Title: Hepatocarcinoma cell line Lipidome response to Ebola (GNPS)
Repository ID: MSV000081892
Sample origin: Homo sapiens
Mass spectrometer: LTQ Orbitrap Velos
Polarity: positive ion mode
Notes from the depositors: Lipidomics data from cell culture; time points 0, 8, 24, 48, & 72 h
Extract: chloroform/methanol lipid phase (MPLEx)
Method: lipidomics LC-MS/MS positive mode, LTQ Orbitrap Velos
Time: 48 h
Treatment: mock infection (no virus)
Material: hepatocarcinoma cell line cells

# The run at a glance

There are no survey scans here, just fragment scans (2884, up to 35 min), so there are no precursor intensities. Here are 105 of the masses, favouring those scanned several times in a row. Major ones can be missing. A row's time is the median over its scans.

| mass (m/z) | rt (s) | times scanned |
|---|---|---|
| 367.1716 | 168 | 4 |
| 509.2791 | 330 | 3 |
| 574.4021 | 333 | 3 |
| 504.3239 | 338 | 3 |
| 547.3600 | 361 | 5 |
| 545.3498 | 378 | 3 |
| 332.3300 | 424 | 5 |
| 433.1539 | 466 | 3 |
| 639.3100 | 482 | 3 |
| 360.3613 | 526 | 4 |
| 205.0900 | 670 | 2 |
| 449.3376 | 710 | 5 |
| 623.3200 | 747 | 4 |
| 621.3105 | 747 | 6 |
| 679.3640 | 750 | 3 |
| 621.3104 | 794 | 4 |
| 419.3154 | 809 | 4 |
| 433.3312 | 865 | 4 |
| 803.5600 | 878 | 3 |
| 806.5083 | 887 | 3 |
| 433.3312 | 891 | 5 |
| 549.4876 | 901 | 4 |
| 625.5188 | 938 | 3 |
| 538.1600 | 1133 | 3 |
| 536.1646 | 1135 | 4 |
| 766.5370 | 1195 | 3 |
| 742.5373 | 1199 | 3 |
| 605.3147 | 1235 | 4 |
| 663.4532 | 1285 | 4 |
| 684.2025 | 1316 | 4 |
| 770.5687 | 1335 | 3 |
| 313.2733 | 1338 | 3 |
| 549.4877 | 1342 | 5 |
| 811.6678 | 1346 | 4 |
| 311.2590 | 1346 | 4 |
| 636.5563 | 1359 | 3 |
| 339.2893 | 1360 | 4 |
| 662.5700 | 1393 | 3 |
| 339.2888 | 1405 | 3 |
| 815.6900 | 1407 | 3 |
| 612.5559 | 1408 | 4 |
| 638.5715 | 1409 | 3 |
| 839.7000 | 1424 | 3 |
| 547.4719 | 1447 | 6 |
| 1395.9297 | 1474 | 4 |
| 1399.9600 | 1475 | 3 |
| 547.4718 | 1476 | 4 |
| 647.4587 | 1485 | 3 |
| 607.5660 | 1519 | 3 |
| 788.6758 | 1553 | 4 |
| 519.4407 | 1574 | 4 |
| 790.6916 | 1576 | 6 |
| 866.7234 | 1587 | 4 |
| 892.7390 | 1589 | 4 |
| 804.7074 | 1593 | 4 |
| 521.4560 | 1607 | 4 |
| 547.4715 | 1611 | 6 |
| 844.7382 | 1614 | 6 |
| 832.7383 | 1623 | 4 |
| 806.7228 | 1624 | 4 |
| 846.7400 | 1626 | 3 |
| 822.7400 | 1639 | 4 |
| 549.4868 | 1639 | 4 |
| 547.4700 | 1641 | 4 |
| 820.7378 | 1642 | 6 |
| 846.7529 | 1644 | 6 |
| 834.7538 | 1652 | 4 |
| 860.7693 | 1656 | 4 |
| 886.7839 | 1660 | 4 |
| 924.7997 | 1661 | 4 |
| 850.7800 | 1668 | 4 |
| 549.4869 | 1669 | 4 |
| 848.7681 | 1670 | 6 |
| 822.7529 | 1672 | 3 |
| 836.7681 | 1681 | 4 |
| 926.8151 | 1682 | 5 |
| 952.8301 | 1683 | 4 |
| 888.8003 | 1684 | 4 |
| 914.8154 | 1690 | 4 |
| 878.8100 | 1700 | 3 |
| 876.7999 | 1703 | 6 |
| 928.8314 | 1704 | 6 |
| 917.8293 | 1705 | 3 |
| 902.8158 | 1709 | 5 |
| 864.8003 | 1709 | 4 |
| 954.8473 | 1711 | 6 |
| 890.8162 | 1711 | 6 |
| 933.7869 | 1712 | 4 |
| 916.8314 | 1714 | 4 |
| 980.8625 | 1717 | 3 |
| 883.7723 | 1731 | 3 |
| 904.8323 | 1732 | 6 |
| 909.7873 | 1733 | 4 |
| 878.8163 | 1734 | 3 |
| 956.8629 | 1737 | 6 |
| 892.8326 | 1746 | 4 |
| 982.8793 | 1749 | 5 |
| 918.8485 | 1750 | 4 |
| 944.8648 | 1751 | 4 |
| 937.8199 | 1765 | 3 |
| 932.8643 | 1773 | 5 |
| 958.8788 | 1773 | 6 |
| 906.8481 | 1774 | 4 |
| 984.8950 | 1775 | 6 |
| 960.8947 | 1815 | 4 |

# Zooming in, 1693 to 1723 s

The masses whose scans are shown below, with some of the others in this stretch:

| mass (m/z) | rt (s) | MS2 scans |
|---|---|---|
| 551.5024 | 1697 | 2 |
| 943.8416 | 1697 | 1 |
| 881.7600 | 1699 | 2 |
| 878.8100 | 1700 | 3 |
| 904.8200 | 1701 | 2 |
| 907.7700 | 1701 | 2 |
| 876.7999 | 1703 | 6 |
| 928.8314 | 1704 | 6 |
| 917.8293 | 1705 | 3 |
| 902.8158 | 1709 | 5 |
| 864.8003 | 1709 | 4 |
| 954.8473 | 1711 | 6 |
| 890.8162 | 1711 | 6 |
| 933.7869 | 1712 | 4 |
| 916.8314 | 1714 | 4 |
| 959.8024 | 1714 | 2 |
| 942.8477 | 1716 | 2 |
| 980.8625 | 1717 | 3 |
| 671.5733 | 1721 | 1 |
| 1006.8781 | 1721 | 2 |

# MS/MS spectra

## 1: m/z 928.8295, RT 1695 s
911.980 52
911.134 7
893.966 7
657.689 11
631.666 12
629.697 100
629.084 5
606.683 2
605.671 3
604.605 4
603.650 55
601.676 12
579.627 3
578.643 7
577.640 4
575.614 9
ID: Ion formula probably C59H110NO6+.
Peak assignments:
- m/z 657.689 C46H89O+
- m/z 629.697 C45H89+
- m/z 575.614 C40H79O+

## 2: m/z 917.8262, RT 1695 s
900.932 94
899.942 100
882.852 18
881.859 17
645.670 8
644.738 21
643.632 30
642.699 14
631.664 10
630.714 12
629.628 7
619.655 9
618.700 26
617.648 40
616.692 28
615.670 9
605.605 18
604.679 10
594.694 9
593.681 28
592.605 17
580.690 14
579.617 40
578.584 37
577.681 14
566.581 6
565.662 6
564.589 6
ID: Composition C57H109N2O6+; not identified further. This ion alone may not settle the call.

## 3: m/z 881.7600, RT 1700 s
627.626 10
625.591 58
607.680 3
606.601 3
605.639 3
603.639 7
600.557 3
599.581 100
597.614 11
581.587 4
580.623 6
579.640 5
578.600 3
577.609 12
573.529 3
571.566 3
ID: Composition C55H102NaO6+; not identified further. A better scan would help confirm this.

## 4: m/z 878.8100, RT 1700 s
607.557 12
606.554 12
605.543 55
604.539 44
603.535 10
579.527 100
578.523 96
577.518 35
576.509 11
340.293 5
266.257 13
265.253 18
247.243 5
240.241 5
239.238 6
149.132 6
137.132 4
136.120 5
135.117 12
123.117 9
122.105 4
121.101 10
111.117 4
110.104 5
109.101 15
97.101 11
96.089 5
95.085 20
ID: Ion formula probably C55H106NO6+. What was isolated is the M+2 isotope of that ion.

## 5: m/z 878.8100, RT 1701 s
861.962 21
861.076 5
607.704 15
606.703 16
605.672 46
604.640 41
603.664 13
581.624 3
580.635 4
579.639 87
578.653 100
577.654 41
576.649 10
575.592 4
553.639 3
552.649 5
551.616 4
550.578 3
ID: Ion formula probably C55H106NO6+. What was isolated is the M+2 isotope of that ion.

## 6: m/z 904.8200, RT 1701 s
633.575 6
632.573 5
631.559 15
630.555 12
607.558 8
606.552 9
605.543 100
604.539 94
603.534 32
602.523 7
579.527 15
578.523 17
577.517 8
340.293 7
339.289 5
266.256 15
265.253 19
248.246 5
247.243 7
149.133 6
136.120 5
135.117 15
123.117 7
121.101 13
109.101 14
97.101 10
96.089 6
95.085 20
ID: Ion formula probably C57H108NO6+. What was isolated is the M+2 isotope of that ion.

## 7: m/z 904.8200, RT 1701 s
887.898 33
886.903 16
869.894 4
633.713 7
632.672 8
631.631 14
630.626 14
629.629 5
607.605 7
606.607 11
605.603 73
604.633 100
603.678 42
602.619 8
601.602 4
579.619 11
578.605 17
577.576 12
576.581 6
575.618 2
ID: Ion formula probably C57H108NO6+. What was isolated is the M+2 isotope of that ion.

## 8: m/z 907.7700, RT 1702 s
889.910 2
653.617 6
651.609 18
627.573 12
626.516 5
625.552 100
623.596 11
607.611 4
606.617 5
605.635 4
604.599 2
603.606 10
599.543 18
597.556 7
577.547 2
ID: Likely formula C57H104O6 ([M+Na]+, ion C57H104NaO6+). Class: Glycerolipids. A better scan would help confirm this.
Peak assignments:
- m/z 627.573 C42H75O3+
- m/z 625.552 C40H74NaO3+
- m/z 623.596 C40H79O4+
- m/z 599.543 C40H71O3+

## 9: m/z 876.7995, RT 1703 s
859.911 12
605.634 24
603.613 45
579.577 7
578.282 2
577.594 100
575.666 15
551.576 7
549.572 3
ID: Likely formula C55H102O6 ([M+NH4]+, ion C55H106NO6+). Class: Glycerolipids. A better scan would help confirm this.
Peak assignments:
- m/z 577.594 C39H77O2+
- m/z 551.576 C37H75O2+

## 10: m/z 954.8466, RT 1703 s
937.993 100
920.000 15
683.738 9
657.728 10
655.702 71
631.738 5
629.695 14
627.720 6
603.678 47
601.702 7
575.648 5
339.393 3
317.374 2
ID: Ion formula probably C61H112NO6+. A better scan would help confirm this.

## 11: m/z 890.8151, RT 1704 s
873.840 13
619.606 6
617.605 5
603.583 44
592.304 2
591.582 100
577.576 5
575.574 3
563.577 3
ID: Ion formula probably C56H108NO6+.

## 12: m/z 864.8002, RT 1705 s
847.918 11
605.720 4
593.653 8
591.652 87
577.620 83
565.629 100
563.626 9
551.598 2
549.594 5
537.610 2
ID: Composition C54H106NO6+; not identified further. A better scan would help confirm this.

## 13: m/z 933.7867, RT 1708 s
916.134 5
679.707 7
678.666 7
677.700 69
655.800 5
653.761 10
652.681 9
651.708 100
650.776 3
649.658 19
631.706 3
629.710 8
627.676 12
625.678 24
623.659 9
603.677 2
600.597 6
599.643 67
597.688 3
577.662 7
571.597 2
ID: Ion formula probably C59H106NaO6+. A better scan would help confirm this.

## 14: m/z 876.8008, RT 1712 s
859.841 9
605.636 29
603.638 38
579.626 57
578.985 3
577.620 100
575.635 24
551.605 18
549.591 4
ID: Composition C55H106NO6+; not identified further. A better scan would help confirm this.

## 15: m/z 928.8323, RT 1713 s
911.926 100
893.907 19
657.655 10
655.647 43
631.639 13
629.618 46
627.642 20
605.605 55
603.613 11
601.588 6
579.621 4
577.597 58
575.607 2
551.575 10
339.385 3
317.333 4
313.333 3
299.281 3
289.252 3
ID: Ion formula probably C59H110NO6+.

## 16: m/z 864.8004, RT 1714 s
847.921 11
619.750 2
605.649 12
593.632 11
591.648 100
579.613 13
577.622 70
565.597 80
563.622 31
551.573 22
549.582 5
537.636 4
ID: Ion formula probably C54H106NO6+.

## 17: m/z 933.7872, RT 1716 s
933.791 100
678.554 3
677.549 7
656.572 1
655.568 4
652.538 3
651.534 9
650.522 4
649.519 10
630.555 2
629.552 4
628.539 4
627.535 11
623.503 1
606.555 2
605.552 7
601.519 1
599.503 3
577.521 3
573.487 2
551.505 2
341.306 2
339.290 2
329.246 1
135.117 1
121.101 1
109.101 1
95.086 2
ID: Ion formula probably C59H106NaO6+.
Peak assignments:
- m/z 933.791 C59H106NaO6+ (precursor)
- m/z 677.549 C43H74NaO4+
- m/z 655.568 C43H75O4+
- m/z 649.519 C41H70NaO4+
- m/z 629.552 C41H73O4+
- m/z 605.552 C39H73O4+
- m/z 577.521 C37H69O4+
- m/z 551.505 C35H67O4+
- m/z 341.306 C21H41O3+
- m/z 339.290 C21H39O3+
- m/z 329.246 C20H34NaO2+
- m/z 135.117 C10H15+
- m/z 121.101 C9H13+
- m/z 109.101 C8H13+
- m/z 95.086 C7H11+

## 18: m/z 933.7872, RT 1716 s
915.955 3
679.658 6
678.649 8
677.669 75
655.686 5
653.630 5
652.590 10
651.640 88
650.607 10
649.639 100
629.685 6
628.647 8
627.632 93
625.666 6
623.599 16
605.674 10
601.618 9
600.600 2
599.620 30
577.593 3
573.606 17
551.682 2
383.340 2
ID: Ion formula probably C59H106NaO6+. A better scan would help confirm this.

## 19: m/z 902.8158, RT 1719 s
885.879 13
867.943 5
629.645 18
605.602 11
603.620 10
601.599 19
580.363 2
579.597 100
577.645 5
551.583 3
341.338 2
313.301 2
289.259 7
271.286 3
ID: Ion formula probably C57H108NO6+. Class: Glycerolipids.

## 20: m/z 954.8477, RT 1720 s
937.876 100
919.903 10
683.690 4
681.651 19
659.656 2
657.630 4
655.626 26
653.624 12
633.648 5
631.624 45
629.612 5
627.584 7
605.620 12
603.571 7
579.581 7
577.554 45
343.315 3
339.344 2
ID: Ion formula probably C61H112NO6+.

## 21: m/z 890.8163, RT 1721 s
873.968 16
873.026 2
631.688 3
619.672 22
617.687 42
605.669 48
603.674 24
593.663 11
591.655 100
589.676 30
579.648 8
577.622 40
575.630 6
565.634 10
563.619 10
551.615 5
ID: Ion formula probably C56H108NO6+.

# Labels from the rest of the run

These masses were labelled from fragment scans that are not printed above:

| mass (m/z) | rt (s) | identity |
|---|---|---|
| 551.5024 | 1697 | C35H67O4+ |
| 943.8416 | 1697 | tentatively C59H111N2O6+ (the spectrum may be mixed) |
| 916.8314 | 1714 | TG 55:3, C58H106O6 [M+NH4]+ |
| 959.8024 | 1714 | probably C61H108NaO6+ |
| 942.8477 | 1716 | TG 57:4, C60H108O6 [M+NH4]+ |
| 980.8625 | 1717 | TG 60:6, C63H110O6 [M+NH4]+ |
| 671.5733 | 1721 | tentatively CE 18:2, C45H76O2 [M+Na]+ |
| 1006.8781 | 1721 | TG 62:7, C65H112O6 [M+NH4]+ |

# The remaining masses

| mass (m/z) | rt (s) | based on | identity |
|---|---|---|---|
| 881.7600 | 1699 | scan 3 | probably C55H102NaO6+ |
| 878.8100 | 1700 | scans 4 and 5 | perhaps an isotope peak of C55H106NO6+ |
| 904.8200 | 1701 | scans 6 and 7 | perhaps an isotope peak of C57H108NO6+ |
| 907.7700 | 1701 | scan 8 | probably C57H104O6 [M+Na]+ |
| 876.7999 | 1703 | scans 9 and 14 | probably C55H102O6 [M+NH4]+ |
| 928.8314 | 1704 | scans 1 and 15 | tentatively C59H110NO6+ |
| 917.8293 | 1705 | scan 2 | probably C57H109N2O6+ |
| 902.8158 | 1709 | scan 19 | tentatively C57H108NO6+ |
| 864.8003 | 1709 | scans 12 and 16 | probably C54H106NO6+ |
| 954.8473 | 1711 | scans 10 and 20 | tentatively C61H112NO6+ |
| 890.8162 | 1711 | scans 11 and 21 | tentatively C56H108NO6+ |
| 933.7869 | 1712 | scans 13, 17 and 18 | tentatively C59H106NaO6+ |